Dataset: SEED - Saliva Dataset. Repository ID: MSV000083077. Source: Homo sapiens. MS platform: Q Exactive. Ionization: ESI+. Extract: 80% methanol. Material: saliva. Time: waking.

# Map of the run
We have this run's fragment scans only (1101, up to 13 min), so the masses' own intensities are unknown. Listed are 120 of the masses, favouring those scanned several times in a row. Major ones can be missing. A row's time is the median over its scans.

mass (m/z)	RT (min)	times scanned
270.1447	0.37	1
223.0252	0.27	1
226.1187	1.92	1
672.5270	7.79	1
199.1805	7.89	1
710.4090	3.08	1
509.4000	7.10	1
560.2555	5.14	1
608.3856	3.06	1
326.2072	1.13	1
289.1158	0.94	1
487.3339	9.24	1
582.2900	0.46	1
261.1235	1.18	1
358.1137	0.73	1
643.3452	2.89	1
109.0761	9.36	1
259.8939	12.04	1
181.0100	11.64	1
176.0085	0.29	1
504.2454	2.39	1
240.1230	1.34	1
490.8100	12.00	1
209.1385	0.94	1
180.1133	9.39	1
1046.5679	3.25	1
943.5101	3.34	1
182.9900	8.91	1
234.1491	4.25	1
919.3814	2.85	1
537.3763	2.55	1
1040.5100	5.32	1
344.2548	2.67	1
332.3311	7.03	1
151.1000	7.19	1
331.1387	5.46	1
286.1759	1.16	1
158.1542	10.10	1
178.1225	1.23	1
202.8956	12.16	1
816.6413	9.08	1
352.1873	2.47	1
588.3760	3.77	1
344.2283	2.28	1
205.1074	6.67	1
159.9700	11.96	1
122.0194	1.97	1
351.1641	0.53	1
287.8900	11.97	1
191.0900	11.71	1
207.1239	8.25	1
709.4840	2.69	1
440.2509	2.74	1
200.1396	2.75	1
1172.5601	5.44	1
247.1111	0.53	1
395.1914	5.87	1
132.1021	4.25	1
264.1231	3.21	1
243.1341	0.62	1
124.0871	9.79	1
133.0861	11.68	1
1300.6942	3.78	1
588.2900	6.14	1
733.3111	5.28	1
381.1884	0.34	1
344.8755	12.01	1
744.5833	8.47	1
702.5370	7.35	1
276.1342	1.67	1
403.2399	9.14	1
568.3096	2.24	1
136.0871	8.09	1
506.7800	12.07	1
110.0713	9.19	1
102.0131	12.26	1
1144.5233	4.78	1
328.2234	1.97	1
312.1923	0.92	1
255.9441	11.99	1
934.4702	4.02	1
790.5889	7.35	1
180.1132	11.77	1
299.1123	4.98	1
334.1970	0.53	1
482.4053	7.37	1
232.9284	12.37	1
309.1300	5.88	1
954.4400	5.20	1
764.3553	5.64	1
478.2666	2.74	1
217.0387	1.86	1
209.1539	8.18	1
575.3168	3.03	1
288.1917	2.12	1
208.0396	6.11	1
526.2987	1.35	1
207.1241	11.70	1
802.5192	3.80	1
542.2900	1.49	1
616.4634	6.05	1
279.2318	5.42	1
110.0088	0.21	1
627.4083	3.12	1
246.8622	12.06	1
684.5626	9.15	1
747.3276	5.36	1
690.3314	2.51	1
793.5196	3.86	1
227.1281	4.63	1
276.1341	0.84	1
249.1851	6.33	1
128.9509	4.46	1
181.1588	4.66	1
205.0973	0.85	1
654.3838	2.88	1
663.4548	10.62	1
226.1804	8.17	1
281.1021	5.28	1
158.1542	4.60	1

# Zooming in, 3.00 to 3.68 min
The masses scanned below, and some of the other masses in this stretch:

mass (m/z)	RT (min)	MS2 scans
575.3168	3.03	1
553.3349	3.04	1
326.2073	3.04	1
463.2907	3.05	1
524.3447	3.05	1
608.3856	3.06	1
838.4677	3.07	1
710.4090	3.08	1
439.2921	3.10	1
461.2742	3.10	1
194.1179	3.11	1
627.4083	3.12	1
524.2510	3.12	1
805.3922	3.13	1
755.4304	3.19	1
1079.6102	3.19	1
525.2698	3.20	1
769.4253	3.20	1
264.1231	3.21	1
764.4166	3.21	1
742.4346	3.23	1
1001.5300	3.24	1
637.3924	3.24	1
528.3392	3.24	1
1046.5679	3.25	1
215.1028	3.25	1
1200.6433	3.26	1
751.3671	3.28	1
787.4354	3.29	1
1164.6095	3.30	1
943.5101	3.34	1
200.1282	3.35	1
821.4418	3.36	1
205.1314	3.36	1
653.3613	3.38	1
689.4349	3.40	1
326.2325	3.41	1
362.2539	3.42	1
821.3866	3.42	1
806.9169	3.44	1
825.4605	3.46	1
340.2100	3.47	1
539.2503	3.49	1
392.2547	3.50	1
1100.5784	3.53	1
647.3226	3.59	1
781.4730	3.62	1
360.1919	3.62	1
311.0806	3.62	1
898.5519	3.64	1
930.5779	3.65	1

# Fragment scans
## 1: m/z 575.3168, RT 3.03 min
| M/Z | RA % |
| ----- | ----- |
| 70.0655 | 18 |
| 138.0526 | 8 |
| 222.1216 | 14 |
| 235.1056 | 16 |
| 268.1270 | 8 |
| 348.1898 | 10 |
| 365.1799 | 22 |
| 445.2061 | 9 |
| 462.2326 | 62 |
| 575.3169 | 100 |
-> Tentatively CCC(C)C(NC(=O)C(N)CC(N)=O)C(=O)N1CCCC1C(=O)N1CCCC1C(=O)NC(CC(C)C)C(=O)O or a related isomer (C26H44N6O7, [M+Na]+). Likely class: Polypeptides.
Chance of each structure for C26H44N6O7 [M+Na]+:
  CCC(C)C(NC(=O)C(N)CC(N)=O)C(=O)N1CCCC1C(=O)N1CCCC1C(=O)NC(CC(C)C)C(=O)O: 0.43
  CCC(C)C(NC(=O)C1CCCN1C(=O)C1CCCN1C(=O)C(NC(=O)C(N)CC(N)=O)C(C)CC)C(=O)O (in silico): 0.03
  other: 0.54
Annotated peaks:
  m/z 70.0655 C4H8N+
  m/z 138.0526 C5H9NNaO2+
  m/z 222.1216 C9H17N3NaO2+
  m/z 235.1056 C10H16N2NaO3+
  m/z 268.1270 C10H19N3NaO4+
  m/z 348.1898 C16H27N3NaO4+
  m/z 445.2061 C20H30N4NaO6+
  m/z 462.2326 C20H33N5NaO6+
  m/z 575.3169 precursor

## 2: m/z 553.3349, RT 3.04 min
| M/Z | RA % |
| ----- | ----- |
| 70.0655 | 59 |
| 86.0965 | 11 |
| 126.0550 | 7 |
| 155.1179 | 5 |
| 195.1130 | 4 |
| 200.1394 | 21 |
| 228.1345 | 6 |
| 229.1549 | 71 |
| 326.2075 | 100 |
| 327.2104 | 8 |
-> Comes out with scan 1, and the two masses fit one molecule, C26H44N6O7, as [M+Na]+ there and [M+H]+ here. Tentatively CCC(C)C(NC(=O)C(N)CC(N)=O)C(=O)N1CCCC1C(=O)N1CCCC1C(=O)NC(CC(C)C)C(=O)O or a related isomer (C26H44N6O7, [M+H]+). Likely class: Polypeptides.
Annotated peaks:
  m/z 70.0655 C4H8N+
  m/z 86.0965 C5H12N+
  m/z 126.0550 C6H8NO2+
  m/z 155.1179 C8H15N2O+
  m/z 195.1130 C10H15N2O2+
  m/z 200.1394 C9H18N3O2+
  m/z 228.1345 C10H18N3O3+
  m/z 229.1549 C11H21N2O3+
  m/z 326.2075 C16H28N3O4+

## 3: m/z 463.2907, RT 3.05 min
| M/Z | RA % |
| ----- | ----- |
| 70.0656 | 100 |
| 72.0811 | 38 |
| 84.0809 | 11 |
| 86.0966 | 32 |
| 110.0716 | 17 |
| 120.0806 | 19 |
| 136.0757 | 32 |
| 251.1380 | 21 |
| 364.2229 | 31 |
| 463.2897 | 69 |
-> Tentative composition C22H40N4NaO5+. A better scan would help confirm this.
Annotated peaks:
  m/z 70.0656 C4H8N+
  m/z 72.0811 C4H10N+
  m/z 84.0809 C5H10N+
  m/z 86.0966 C5H12N+
  m/z 110.0716 C5H8N3+
  m/z 120.0806 C8H10N+
  m/z 136.0757 C8H10NO+
  m/z 364.2229 C19H30N3O4+
  m/z 463.2897 precursor

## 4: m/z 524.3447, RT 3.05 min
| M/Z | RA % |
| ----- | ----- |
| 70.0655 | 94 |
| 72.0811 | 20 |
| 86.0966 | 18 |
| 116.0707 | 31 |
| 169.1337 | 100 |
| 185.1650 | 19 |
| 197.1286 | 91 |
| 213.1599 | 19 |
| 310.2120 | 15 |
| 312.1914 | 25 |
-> Tentatively CC(C)CC(NC(=O)C(N)C(C)C)C(=O)N1CCCC1C(=O)NC(C(=O)N1CCCC1C(=O)O)C(C)C or a related isomer (C26H45N5O6, [M+H]+). Likely class: Polypeptides.
Annotated peaks:
  m/z 70.0655 C4H8N+
  m/z 72.0811 C4H10N+
  m/z 86.0966 C5H12N+
  m/z 116.0707 C5H10NO2+
  m/z 169.1337 C9H17N2O+
  m/z 185.1650 C10H21N2O+
  m/z 197.1286 C10H17N2O2+
  m/z 213.1599 C11H21N2O2+
  m/z 310.2120 C16H28N3O3+
  m/z 312.1914 C15H26N3O4+

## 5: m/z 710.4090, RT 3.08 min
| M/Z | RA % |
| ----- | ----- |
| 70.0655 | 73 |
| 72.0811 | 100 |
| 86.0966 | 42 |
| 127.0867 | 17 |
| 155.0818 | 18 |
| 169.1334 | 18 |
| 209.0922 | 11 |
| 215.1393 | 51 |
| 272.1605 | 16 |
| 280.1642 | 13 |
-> Likely CC(C)CC(NC(=O)C(NC(=O)C1CCCN1C(=O)C(N)CCC(=O)O)C(C)C)C(=O)NCC(=O)N1CCCC1C(=O)NC(C(=O)O)C(C)C or a close isomer (C33H55N7O10, [M+H]+).
Annotated peaks:
  m/z 70.0655 C4H8N+
  m/z 72.0811 C4H10N+
  m/z 86.0966 C5H12N+
  m/z 127.0867 C6H11N2O+
  m/z 155.0818 C7H11N2O2+
  m/z 169.1334 C9H17N2O+
  m/z 209.0922 C10H13N2O3+
  m/z 215.1393 C10H19N2O3+
  m/z 272.1605 C12H22N3O4+

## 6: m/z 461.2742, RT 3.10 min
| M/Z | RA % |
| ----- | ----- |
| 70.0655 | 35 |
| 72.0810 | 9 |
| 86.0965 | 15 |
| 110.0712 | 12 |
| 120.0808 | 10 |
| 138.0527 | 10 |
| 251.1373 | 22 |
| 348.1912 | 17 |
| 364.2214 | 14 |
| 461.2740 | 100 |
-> Ion C22H38N4NaO5+, likely [M+Na]+ of C22H38N4O5; structure open. Likely class: Polypeptides.
Annotated peaks:
  m/z 70.0655 C4H8N+
  m/z 72.0810 C4H10N+
  m/z 86.0965 C5H12N+
  m/z 110.0712 C5H8N3+
  m/z 120.0808 C8H10N+
  m/z 138.0527 C5H9NNaO2+
  m/z 251.1373 C11H20N2NaO3+
  m/z 364.2214 C17H31N3NaO4+
  m/z 461.2740 precursor

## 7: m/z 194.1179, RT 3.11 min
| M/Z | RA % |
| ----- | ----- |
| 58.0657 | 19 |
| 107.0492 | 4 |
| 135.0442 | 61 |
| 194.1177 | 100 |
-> Tentatively (4-carboxyphenyl)methyl-trimethylazanium, C[N+](C)(C)Cc1ccc(C(=O)O)cc1 (C11H16NO2, [M]+).
Chance of each structure for C11H16NO2 [M]+:
  (4-carboxyphenyl)methyl-trimethylazanium, C[N+](C)(C)Cc1ccc(C(=O)O)cc1: 0.58
  (3-carboxyphenyl)methyl-trimethylazanium, C[N+](C)(C)Cc1cccc(C(=O)O)c1: 0.06
  other: 0.36
Annotated peaks:
  m/z 58.0657 C3H8N+
  m/z 107.0492 C7H7O+
  m/z 135.0442 C8H7O2+
  m/z 194.1177 precursor

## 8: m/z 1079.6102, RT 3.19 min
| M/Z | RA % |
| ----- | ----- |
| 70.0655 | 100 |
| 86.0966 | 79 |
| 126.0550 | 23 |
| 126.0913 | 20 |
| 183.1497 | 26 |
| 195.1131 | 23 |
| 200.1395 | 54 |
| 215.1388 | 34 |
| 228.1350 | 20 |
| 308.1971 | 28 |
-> Tentatively CCC(C)C(NC(=O)C(N)CC(N)=O)C(=O)N1CCCC1C(=O)N1CCCC1C(=O)NC(CC(C)C)C(=O)NC(C(=O)NC(CCC(N)=O)C(=O)NC(C(=O)N1CCCC1C(=O)NC(C(=O)O)C(C)C)C(C)O)C(C)O or a related isomer (C49H82N12O15, [M+H]+).
Chance of each structure for C49H82N12O15 [M+H]+:
  CCC(C)C(NC(=O)C(N)CC(N)=O)C(=O)N1CCCC1C(=O)N1CCCC1C(=O)NC(CC(C)C)C(=O)NC(C(=O)NC(CCC(N)=O)C(=O)NC(C(=O)N1CCCC1C(=O)NC(C(=O)O)C(C)C)C(C)O)C(C)O: 0.25
  other: 0.75
Annotated peaks:
  m/z 70.0655 C4H8N+
  m/z 86.0966 C5H12N+
  m/z 126.0550 C6H8NO2+
  m/z 126.0913 C7H12NO+
  m/z 183.1497 C10H19N2O+
  m/z 195.1131 C10H15N2O2+
  m/z 200.1395 C9H18N3O2+
  m/z 215.1388 C10H19N2O3+
  m/z 228.1350 C10H18N3O3+
  m/z 308.1971 C16H26N3O3+

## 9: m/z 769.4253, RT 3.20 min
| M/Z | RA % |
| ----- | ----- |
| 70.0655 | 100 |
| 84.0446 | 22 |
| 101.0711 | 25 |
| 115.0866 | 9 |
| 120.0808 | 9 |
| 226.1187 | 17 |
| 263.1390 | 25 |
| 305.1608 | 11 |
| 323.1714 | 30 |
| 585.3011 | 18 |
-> Ion C38H57N8O9+, likely [M+H]+ of C38H56N8O9; structure open. Likely class: Carboxylic acids and derivatives.
Annotated peaks:
  m/z 70.0655 C4H8N+
  m/z 84.0446 C4H6NO+
  m/z 101.0711 C4H9N2O+
  m/z 115.0866 C5H11N2O+
  m/z 120.0808 C8H10N+
  m/z 226.1187 C10H16N3O3+
  m/z 263.1390 C14H19N2O3+
  m/z 585.3011 C24H41N8O9+

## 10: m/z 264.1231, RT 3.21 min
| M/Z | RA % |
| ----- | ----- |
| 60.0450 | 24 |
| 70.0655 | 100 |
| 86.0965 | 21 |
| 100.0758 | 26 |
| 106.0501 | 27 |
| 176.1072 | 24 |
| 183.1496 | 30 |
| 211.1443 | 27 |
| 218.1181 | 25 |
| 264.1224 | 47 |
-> Tentative composition C14H18NO4+. Likely class: Carboxylic acids and derivatives.
Annotated peaks:
  m/z 60.0450 C2H6NO+
  m/z 70.0655 C4H8N+
  m/z 86.0965 C5H12N+
  m/z 100.0758 C5H10NO+
  m/z 106.0501 C3H8NO3+
  m/z 176.1072 C11H14NO+
  m/z 218.1181 C13H16NO2+
  m/z 264.1224 precursor

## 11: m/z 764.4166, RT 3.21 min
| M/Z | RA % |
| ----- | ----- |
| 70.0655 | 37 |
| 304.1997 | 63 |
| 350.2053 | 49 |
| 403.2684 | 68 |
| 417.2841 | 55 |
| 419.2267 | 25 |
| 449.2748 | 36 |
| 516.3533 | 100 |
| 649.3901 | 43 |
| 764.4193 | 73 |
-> Ion C34H59N7NaO11+, likely [M+Na]+ of C34H59N7O11; structure open.
Annotated peaks:
  m/z 70.0655 C4H8N+
  m/z 304.1997 C15H27N3NaO2+
  m/z 764.4193 precursor

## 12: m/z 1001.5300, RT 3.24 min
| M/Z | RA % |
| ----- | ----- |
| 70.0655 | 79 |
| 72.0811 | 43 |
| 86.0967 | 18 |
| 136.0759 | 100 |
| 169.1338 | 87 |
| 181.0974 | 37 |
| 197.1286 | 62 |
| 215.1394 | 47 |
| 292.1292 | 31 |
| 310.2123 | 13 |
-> Likely CC(C)CC(NC(=O)C(NC(=O)C1CCCN1C(=O)C(CCC(=O)O)NC(=O)C(CCC(N)=O)NC(=O)C(N)Cc1ccc(O)cc1)C(C)C)C(=O)NCC(=O)N1CCCC1C(=O)NC(C(=O)O)C(C)C or a close isomer (C47H72N10O14, [M+H]+). Likely class: Carboxylic acids and derivatives.
Annotated peaks:
  m/z 70.0655 C4H8N+
  m/z 72.0811 C4H10N+
  m/z 86.0967 C5H12N+
  m/z 136.0759 C8H10NO+
  m/z 169.1338 C9H17N2O+
  m/z 181.0974 C9H13N2O2+
  m/z 197.1286 C10H17N2O2+
  m/z 215.1394 C10H19N2O3+
  m/z 292.1292 C14H18N3O4+
  m/z 310.2123 C16H28N3O3+

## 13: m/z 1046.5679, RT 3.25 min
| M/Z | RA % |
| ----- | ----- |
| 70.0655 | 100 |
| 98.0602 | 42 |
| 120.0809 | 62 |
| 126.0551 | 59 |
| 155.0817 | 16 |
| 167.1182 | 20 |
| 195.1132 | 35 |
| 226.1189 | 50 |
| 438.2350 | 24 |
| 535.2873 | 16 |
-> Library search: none. No confident formula. Fragments with one fitting formula: 167.1182 C9H15N2O+, 155.0817 C7H11N2O2+, 126.0551 C6H8NO2+, 120.0809 C8H10N+, 98.0602 C5H8NO+, 70.0655 C4H8N+. Often a marker: 120.0809 (phenylalanine immonium), 70.0655 (proline immonium); isomers are possible.

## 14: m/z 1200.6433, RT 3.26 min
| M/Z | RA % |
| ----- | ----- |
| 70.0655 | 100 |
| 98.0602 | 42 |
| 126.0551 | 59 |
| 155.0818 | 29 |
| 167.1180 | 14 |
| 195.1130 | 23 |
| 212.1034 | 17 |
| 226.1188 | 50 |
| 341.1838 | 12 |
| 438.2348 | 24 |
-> Tentative composition C59H86N13O14+.
Annotated peaks:
  m/z 70.0655 C4H8N+
  m/z 98.0602 C5H8NO+
  m/z 126.0551 C6H8NO2+
  m/z 155.0818 C7H11N2O2+
  m/z 167.1180 C9H15N2O+
  m/z 195.1130 C10H15N2O2+
  m/z 212.1034 C9H14N3O3+
  m/z 226.1188 C10H16N3O3+

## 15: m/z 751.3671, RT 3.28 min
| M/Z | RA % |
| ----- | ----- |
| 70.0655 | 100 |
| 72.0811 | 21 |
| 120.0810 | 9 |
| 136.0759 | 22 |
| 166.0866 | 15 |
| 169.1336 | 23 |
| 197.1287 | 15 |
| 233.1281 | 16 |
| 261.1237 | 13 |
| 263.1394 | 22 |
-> Tentatively CC(C)C(NC(=O)C1CCCN1C(=O)C(N)Cc1ccc(O)cc1)C(=O)NC(CCC(=O)O)C(=O)N1CCCC1C(=O)NC(Cc1ccccc1)C(=O)O or a related isomer (C38H50N6O10, [M+H]+). Likely class: Carboxylic acids and derivatives.
Annotated peaks:
  m/z 70.0655 C4H8N+
  m/z 72.0811 C4H10N+
  m/z 120.0810 C8H10N+
  m/z 136.0759 C8H10NO+
  m/z 166.0866 C9H12NO2+
  m/z 169.1336 C9H17N2O+
  m/z 197.1287 C10H17N2O2+
  m/z 233.1281 C13H17N2O2+
  m/z 261.1237 C14H17N2O3+
  m/z 263.1394 C14H19N2O3+

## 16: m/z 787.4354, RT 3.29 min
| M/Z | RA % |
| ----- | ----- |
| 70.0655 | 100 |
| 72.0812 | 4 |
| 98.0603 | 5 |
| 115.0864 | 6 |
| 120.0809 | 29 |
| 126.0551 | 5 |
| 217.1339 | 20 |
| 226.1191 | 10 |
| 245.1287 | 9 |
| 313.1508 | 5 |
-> Tentative composition C38H59N8O10+. Likely class: Polypeptides.
Annotated peaks:
  m/z 70.0655 C4H8N+
  m/z 72.0812 C4H10N+
  m/z 98.0603 C5H8NO+
  m/z 115.0864 C5H11N2O+
  m/z 120.0809 C8H10N+
  m/z 126.0551 C6H8NO2+
  m/z 217.1339 C13H17N2O+
  m/z 226.1191 C10H16N3O3+
  m/z 245.1287 C14H17N2O2+

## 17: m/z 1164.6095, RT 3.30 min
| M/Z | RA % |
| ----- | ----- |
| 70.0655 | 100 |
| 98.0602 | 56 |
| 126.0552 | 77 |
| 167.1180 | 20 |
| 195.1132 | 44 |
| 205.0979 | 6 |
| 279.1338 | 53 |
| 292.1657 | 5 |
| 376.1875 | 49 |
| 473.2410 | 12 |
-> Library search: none. No confident formula. Fragments with one fitting formula: 167.1180 C9H15N2O+, 126.0552 C6H8NO2+, 98.0602 C5H8NO+, 70.0655 C4H8N+. Often a marker: 70.0655 (proline immonium); isomers are possible.

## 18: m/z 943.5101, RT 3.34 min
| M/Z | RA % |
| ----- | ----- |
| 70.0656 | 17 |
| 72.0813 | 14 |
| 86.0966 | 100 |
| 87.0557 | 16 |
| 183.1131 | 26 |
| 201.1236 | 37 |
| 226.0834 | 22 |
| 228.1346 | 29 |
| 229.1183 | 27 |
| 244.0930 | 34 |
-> Tentative composition C41H71N10O15+.
Annotated peaks:
  m/z 70.0656 C4H8N+
  m/z 72.0813 C4H10N+
  m/z 86.0966 C5H12N+
  m/z 87.0557 C3H7N2O+
  m/z 183.1131 C9H15N2O2+
  m/z 201.1236 C9H17N2O3+
  m/z 228.1346 C10H18N3O3+
  m/z 229.1183 C10H17N2O4+
  m/z 244.0930 C9H14N3O5+

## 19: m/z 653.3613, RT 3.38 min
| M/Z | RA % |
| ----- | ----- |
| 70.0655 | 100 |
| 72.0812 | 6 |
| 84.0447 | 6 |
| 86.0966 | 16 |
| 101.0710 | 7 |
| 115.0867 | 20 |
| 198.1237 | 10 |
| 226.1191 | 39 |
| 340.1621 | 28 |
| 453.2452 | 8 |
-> Ion C29H49N8O9+, likely [M+H]+ of C29H48N8O9; structure open.
Annotated peaks:
  m/z 70.0655 C4H8N+
  m/z 72.0812 C4H10N+
  m/z 84.0447 C4H6NO+
  m/z 86.0966 C5H12N+
  m/z 101.0710 C4H9N2O+
  m/z 115.0867 C5H11N2O+
  m/z 198.1237 C9H16N3O2+
  m/z 226.1191 C10H16N3O3+
  m/z 340.1621 C14H22N5O5+
  m/z 453.2452 C20H33N6O6+

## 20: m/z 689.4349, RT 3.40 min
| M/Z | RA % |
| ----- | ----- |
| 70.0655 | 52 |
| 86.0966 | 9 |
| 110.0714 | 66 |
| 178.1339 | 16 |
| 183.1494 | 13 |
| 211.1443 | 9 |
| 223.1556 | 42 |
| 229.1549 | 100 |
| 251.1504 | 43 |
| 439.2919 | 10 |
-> Tentatively CC(C)CC(NC(=O)C1CCCN1C(=O)C(CC(C)C)NC(=O)C1CCCN1C(=O)C(CC(C)C)NC(=O)C(N)Cc1cnc[nH]1)C(=O)O or a related isomer (C34H56N8O7, [M+H]+).
Chance of each structure for C34H56N8O7 [M+H]+:
  CC(C)CC(NC(=O)C1CCCN1C(=O)C(CC(C)C)NC(=O)C1CCCN1C(=O)C(CC(C)C)NC(=O)C(N)Cc1cnc[nH]1)C(=O)O: 0.31
  CC(C)CC(N)C(=O)NC(Cc1cnc[nH]1)C(=O)NC(CC(C)C)C(=O)N1CCCC1C(=O)NC(CC(C)C)C(=O)N1CCCC1C(=O)O: 0.04
  other: 0.65
Annotated peaks:
  m/z 70.0655 C4H8N+
  m/z 86.0966 C5H12N+
  m/z 110.0714 C5H8N3+
  m/z 178.1339 C10H16N3+
  m/z 183.1494 C10H19N2O+
  m/z 211.1443 C11H19N2O2+
  m/z 223.1556 C11H19N4O+
  m/z 229.1549 C11H21N2O3+
  m/z 251.1504 C12H19N4O2+

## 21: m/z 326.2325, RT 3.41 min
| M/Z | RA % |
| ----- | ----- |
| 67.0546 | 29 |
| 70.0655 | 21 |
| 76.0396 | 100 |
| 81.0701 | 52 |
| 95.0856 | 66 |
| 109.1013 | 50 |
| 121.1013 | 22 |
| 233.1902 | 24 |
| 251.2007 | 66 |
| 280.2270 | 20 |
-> Ion formula C18H32NO4+; adduct and structure open. Likely class: Carboxylic acids and derivatives.
Annotated peaks:
  m/z 67.0546 C5H7+
  m/z 70.0655 C4H8N+
  m/z 76.0396 C2H6NO2+
  m/z 81.0701 C6H9+
  m/z 95.0856 C7H11+
  m/z 109.1013 C8H13+
  m/z 121.1013 C9H13+
  m/z 233.1902 C16H25O+
  m/z 251.2007 C16H27O2+
  m/z 280.2270 C17H30NO2+

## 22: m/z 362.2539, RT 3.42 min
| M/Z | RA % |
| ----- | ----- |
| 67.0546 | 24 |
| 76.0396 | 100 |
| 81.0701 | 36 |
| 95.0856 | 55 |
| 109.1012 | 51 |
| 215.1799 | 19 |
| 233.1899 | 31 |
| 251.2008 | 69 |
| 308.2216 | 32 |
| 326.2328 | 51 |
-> Ion C18H36NO6+, likely [M+H]+ of C18H35NO6; structure open. Likely class: Carboxylic acids and derivatives.
Chance of each structure for C18H35NO6 [M+H]+:
  O=C(O)CNC(=O)CCCCCCCC(O)C(O)CCCCCCO (in silico): 0.16
  other: 0.84
Annotated peaks:
  m/z 67.0546 C5H7+
  m/z 76.0396 C2H6NO2+
  m/z 81.0701 C6H9+
  m/z 95.0856 C7H11+
  m/z 109.1012 C8H13+
  m/z 215.1799 C16H23+
  m/z 233.1899 C16H25O+
  m/z 251.2008 C16H27O2+
  m/z 308.2216 C18H30NO3+
  m/z 326.2328 C18H32NO4+

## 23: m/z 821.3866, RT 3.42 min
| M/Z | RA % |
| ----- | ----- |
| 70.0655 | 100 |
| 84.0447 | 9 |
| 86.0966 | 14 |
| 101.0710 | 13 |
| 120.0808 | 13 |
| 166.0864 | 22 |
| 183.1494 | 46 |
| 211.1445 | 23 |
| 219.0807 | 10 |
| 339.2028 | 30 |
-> Tentatively CCC(C)C(NC(=O)C1CCCN1C(=O)C(CCSC)NC(=O)C(N)CC(=O)O)C(=O)NC(CCC(N)=O)C(=O)NC(C)C(=O)NC(Cc1ccccc1)C(=O)O or a related isomer (C37H56N8O11S, [M+H]+). Likely class: Carboxylic acids and derivatives.
Chance of each structure for C37H56N8O11S [M+H]+:
  CCC(C)C(NC(=O)C1CCCN1C(=O)C(CCSC)NC(=O)C(N)CC(=O)O)C(=O)NC(CCC(N)=O)C(=O)NC(C)C(=O)NC(Cc1ccccc1)C(=O)O: 0.20
  other: 0.80
Annotated peaks:
  m/z 70.0655 C4H8N+
  m/z 84.0447 C4H6NO+
  m/z 86.0966 C5H12N+
  m/z 101.0710 C4H9N2O+
  m/z 120.0808 C8H10N+
  m/z 183.1494 C10H19N2O+

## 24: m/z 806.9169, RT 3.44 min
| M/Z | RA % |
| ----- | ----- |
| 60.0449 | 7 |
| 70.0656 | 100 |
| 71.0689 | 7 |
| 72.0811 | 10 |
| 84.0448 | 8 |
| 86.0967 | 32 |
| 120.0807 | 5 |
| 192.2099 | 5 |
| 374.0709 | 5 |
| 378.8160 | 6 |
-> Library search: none. No confident formula. Fragments with one fitting formula: 120.0807 C8H10N+, 86.0967 C5H12N+, 84.0448 C4H6NO+, 72.0811 C4H10N+, 70.0656 C4H8N+, 60.0449 C2H6NO+. Often a marker: 86.0967 (leucine or isoleucine immonium), 70.0656 (proline immonium); isomers are possible.

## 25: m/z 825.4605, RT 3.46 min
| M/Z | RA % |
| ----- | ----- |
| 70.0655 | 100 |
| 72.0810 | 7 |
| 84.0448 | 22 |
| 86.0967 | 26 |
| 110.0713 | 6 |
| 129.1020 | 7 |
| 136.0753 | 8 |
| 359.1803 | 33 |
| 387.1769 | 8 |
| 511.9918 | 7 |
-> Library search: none. No confident formula. Fragments with one fitting formula: 110.0713 C5H8N3+, 86.0967 C5H12N+, 84.0448 C4H6NO+, 72.0810 C4H10N+, 70.0655 C4H8N+. Often a marker: 86.0967 (leucine or isoleucine immonium), 84.0448 (glutamate or glutamine fragment), 70.0655 (proline immonium); isomers are possible.

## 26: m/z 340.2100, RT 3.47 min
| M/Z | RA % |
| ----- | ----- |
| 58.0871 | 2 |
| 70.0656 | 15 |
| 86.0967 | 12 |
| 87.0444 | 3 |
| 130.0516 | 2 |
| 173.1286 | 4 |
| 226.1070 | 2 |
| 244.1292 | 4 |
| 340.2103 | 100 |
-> Tentative composition C16H31NNaO5+. Another ion of the same compound would help confirm this.
Annotated peaks:
  m/z 70.0656 C4H8N+
  m/z 86.0967 C5H12N+
  m/z 87.0444 C4H7O2+
  m/z 340.2103 precursor

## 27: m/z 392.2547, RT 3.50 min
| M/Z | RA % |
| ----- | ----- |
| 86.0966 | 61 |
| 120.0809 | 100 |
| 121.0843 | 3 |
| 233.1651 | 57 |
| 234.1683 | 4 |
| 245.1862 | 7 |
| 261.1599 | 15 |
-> Tentatively Phe-Leu-Leu, CC(C)CC(NC(=O)C(CC(C)C)NC(=O)C(N)Cc1ccccc1)C(=O)O or a related isomer (C21H33N3O4, [M+H]+). Likely class: Polypeptides.
Chance of each structure for C21H33N3O4 [M+H]+:
  Phe-Leu-Leu, CC(C)CC(NC(=O)C(CC(C)C)NC(=O)C(N)Cc1ccccc1)C(=O)O: 0.34
  Phe-Leu-Ile, CCC(C)C(NC(=O)C(CC(C)C)NC(=O)C(N)Cc1ccccc1)C(=O)O: 0.14
  Phe-Ile-Leu, CCC(C)C(NC(=O)C(N)Cc1ccccc1)C(=O)NC(CC(C)C)C(=O)O: 0.08
  Phe-Ile-Ile, CCC(C)C(NC(=O)C(NC(=O)C(N)Cc1ccccc1)C(C)CC)C(=O)O: 0.05
  other: 0.39
Annotated peaks:
  m/z 86.0966 C5H12N+
  m/z 120.0809 C8H10N+
  m/z 233.1651 C14H21N2O+
  m/z 245.1862 C12H25N2O3+
  m/z 261.1599 C15H21N2O2+

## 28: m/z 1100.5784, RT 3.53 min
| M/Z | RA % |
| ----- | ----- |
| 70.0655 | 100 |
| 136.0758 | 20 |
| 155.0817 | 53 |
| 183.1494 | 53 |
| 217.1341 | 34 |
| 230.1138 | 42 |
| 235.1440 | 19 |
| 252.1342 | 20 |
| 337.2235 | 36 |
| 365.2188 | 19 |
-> Tentatively CCC(C)C(NC(=O)C1CCCN1C(=O)CNC(=O)C1CCCN1C(=O)C(Cc1ccccc1)NC(=O)C1CCCN1C(=O)C(Cc1ccc(O)cc1)NC(=O)C(N)C(C)C)C(=O)N1CCCC1C(=O)NC(CC(N)=O)C(=O)O or a related isomer (C55H77N11O13, [M+H]+). Likely class: Carboxylic acids and derivatives.
Annotated peaks:
  m/z 70.0655 C4H8N+
  m/z 136.0758 C8H10NO+
  m/z 155.0817 C7H11N2O2+
  m/z 183.1494 C10H19N2O+
  m/z 217.1341 C13H17N2O+
  m/z 230.1138 C9H16N3O4+
  m/z 235.1440 C13H19N2O2+
  m/z 252.1342 C12H18N3O3+

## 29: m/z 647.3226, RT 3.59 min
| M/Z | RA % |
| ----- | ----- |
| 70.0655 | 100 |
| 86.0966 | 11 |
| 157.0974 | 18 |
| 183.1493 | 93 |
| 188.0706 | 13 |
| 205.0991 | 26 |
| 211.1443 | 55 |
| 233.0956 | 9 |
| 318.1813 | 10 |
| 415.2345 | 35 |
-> Ion C31H47N6O7S+, likely [M+H]+ of C31H46N6O7S; structure open.
Annotated peaks:
  m/z 70.0655 C4H8N+
  m/z 86.0966 C5H12N+
  m/z 157.0974 C7H13N2O2+
  m/z 183.1493 C10H19N2O+
  m/z 188.0706 C11H10NO2+
  m/z 211.1443 C11H19N2O2+
  m/z 318.1813 C17H24N3O3+

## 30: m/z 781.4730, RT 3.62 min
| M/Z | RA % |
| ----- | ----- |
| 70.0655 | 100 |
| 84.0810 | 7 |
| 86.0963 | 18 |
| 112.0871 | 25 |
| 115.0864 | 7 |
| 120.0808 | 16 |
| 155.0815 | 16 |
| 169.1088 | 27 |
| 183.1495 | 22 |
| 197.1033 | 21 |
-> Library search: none. No confident formula. Fragments with one fitting formula: 169.1088 C7H13N4O+, 155.0815 C7H11N2O2+, 120.0808 C8H10N+, 115.0864 C5H11N2O+, 112.0871 C5H10N3+, 86.0963 C5H12N+, 84.0810 C5H10N+, 70.0655 C4H8N+. Often a marker: 120.0808 (phenylalanine immonium), 86.0963 (leucine or isoleucine immonium), 70.0655 (proline immonium); isomers are possible.

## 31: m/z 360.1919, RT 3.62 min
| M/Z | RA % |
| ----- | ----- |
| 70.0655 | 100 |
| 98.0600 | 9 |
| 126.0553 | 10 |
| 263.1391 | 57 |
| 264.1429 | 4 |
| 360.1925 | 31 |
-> Tentatively Pro-Pro-Phe, O=C(O)C(Cc1ccccc1)NC(=O)C1CCCN1C(=O)C1CCCN1 or a related isomer (C19H25N3O4, [M+H]+). Likely class: Polypeptides.
Annotated peaks:
  m/z 70.0655 C4H8N+
  m/z 98.0600 C5H8NO+
  m/z 126.0553 C6H8NO2+
  m/z 263.1391 C14H19N2O3+
  m/z 360.1925 precursor

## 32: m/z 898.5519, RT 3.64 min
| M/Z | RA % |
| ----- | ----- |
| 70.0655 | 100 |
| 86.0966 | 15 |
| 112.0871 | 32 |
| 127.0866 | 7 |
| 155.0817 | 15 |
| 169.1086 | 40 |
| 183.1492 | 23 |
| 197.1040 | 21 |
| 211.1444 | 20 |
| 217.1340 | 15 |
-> Tentatively CCC(C)C(NC(=O)C1CCCN1C(=O)C(Cc1ccccc1)NC(=O)C1CCCN1C(=O)CNC(=O)C(N)CCCN=C(N)N)C(=O)NC(CC(C)C)C(=O)NC(C(=O)O)C(C)C or a related isomer (C44H71N11O9, [M+H]+). Likely class: Polypeptides.
Chance of each structure for C44H71N11O9 [M+H]+:
  CCC(C)C(NC(=O)C1CCCN1C(=O)C(Cc1ccccc1)NC(=O)C1CCCN1C(=O)CNC(=O)C(N)CCCN=C(N)N)C(=O)NC(CC(C)C)C(=O)NC(C(=O)O)C(C)C: 0.15
  CCC(C)C(NC(=O)C(NC(=O)C1CCCN1C(=O)C(Cc1ccccc1)NC(=O)C1CCCN1C(=O)CNC(=O)C(N)CCCN=C(N)N)C(C)CC)C(=O)NC(C(=O)O)C(C)C: 0.04
  CC(C)CC(NC(=O)C(CC(C)C)NC(=O)C1CCCN1C(=O)C(Cc1ccccc1)NC(=O)C1CCCN1C(=O)CNC(=O)C(N)CCCN=C(N)N)C(=O)NC(C(=O)O)C(C)C (in silico): 0.03
  other: 0.78
Annotated peaks:
  m/z 70.0655 C4H8N+
  m/z 86.0966 C5H12N+
  m/z 112.0871 C5H10N3+
  m/z 127.0866 C6H11N2O+
  m/z 155.0817 C7H11N2O2+
  m/z 169.1086 C7H13N4O+
  m/z 183.1492 C10H19N2O+
  m/z 197.1040 C8H13N4O2+
  m/z 211.1444 C11H19N2O2+
  m/z 217.1340 C13H17N2O+

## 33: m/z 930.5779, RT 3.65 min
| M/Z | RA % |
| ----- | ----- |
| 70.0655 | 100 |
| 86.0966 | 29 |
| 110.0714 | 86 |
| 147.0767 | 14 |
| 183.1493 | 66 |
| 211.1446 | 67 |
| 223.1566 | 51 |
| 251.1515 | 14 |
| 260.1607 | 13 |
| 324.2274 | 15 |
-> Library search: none. No confident formula. Fragments with one fitting formula: 147.0767 C5H11N2O3+, 110.0714 C5H8N3+, 86.0966 C5H12N+, 70.0655 C4H8N+. Often a marker: 110.0714 (histidine immonium), 86.0966 (leucine or isoleucine immonium), 70.0655 (proline immonium); isomers are possible.

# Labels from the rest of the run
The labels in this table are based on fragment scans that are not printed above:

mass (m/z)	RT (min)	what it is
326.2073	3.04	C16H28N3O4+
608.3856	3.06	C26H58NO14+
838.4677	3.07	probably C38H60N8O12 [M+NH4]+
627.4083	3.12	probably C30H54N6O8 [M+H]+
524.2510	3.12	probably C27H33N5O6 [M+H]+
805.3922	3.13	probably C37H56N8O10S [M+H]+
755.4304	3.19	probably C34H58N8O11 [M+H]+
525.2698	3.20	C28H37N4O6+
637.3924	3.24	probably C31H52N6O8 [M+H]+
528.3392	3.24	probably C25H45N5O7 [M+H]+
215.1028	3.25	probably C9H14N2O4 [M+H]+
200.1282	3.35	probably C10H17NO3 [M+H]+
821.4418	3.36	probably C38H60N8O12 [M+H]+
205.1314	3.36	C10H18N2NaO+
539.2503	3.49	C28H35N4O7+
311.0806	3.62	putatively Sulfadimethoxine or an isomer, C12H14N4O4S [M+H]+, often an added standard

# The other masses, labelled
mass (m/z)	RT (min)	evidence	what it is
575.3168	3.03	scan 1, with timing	probably [M+Na]+ of the molecule that gives 553.3349 (C26H44N6O7)
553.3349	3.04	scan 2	tentatively CCC(C)C(NC(=O)C(N)CC(N)=O)C(=O)N1CCCC1C(=O)N1CCCC1C(=O)NC(CC(C)C)C(=O)O or an isomer, C26H44N6O7 [M+H]+
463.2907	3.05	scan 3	tentatively C22H40N4NaO5+
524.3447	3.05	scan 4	tentatively CC(C)CC(NC(=O)C(N)C(C)C)C(=O)N1CCCC1C(=O)NC(C(=O)N1CCCC1C(=O)O)C(C)C or an isomer, C26H45N5O6 [M+H]+
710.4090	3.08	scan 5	likely CC(C)CC(NC(=O)C(NC(=O)C1CCCN1C(=O)C(N)CCC(=O)O)C(C)C)C(=O)NCC(=O)N1CCCC1C(=O)NC(C(=O)O)C(C)C or an isomer, C33H55N7O10 [M+H]+
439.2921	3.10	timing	probably [M+H]+ of the molecule that gives 461.2742 (C22H38N4O5)
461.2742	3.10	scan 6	probably C22H38N4O5 [M+Na]+
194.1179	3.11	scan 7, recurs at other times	tentatively (4-carboxyphenyl)methyl-trimethylazanium, C11H16NO2 [M]+, usually a lab contaminant (perhaps background, or a peak's tail)
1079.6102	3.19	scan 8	tentatively CCC(C)C(NC(=O)C(N)CC(N)=O)C(=O)N1CCCC1C(=O)N1CCCC1C(=O)NC(CC(C)C)C(=O)NC(C(=O)NC(CCC(N)=O)C(=O)NC(C(=O)N1CCCC1C(=O)NC(C(=O)O)C(C)C)C(C)O)C(C)O or an isomer, C49H82N12O15 [M+H]+
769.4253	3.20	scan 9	probably C38H56N8O9 [M+H]+
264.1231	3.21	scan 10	tentatively C14H18NO4+
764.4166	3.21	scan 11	probably C34H59N7O11 [M+Na]+
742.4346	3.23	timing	probably [M+H]+ of the molecule that gives 764.4166 (C34H59N7O11)
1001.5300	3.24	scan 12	likely CC(C)CC(NC(=O)C(NC(=O)C1CCCN1C(=O)C(CCC(=O)O)NC(=O)C(CCC(N)=O)NC(=O)C(N)Cc1ccc(O)cc1)C(C)C)C(=O)NCC(=O)N1CCCC1C(=O)NC(C(=O)O)C(C)C or an isomer, C47H72N10O14 [M+H]+
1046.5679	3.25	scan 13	unknown
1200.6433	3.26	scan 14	tentatively C59H86N13O14+
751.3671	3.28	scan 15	tentatively CC(C)C(NC(=O)C1CCCN1C(=O)C(N)Cc1ccc(O)cc1)C(=O)NC(CCC(=O)O)C(=O)N1CCCC1C(=O)NC(Cc1ccccc1)C(=O)O or an isomer, C38H50N6O10 [M+H]+
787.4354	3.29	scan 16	tentatively C38H59N8O10+
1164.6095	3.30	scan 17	unknown
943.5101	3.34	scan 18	tentatively C41H71N10O15+
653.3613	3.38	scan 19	probably C29H48N8O9 [M+H]+
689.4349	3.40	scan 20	tentatively CC(C)CC(NC(=O)C1CCCN1C(=O)C(CC(C)C)NC(=O)C1CCCN1C(=O)C(CC(C)C)NC(=O)C(N)Cc1cnc[nH]1)C(=O)O or an isomer, C34H56N8O7 [M+H]+
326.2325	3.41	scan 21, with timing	probably [M+H-2H2O]+ of the molecule that gives 362.2539 (C18H35NO6)
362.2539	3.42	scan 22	probably C18H35NO6 [M+H]+
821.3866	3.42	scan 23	tentatively CCC(C)C(NC(=O)C1CCCN1C(=O)C(CCSC)NC(=O)C(N)CC(=O)O)C(=O)NC(CCC(N)=O)C(=O)NC(C)C(=O)NC(Cc1ccccc1)C(=O)O or an isomer, C37H56N8O11S [M+H]+
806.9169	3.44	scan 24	unknown
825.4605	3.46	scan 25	unknown
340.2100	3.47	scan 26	tentatively C16H31NNaO5+
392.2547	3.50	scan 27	tentatively Phe-Leu-Leu or an isomer, C21H33N3O4 [M+H]+
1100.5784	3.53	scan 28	tentatively CCC(C)C(NC(=O)C1CCCN1C(=O)CNC(=O)C1CCCN1C(=O)C(Cc1ccccc1)NC(=O)C1CCCN1C(=O)C(Cc1ccc(O)cc1)NC(=O)C(N)C(C)C)C(=O)N1CCCC1C(=O)NC(CC(N)=O)C(=O)O or an isomer, C55H77N11O13 [M+H]+
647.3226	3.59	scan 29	probably C31H46N6O7S [M+H]+
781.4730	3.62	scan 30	unknown
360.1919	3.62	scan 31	tentatively Pro-Pro-Phe or an isomer, C19H25N3O4 [M+H]+
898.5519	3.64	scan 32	tentatively CCC(C)C(NC(=O)C1CCCN1C(=O)C(Cc1ccccc1)NC(=O)C1CCCN1C(=O)CNC(=O)C(N)CCCN=C(N)N)C(=O)NC(CC(C)C)C(=O)NC(C(=O)O)C(C)C or an isomer, C44H71N11O9 [M+H]+
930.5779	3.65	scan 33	unknown

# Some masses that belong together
- At 3.04 min, 2 masses probably come from one molecule, tentatively CCC(C)C(NC(=O)C(N)CC(N)=O)C(=O)N1CCCC1C(=O)N1CCCC1C(=O)NC(CC(C)C)C(=O)O or an isomer (C26H44N6O7): 553.3349 [M+H]+ and 575.3168 [M+Na]+.
- At 3.10 min, 2 masses probably come from one molecule, C22H38N4O5: 461.2742 [M+Na]+ and 439.2921 [M+H]+.
- At 3.21 min, 2 masses probably come from one molecule, C34H59N7O11: 764.4166 [M+Na]+ and 742.4346 [M+H]+.
- At 3.42 min, 2 masses probably come from one molecule, C18H35NO6: 362.2539 [M+H]+ and 326.2325 [M+H-2H2O]+.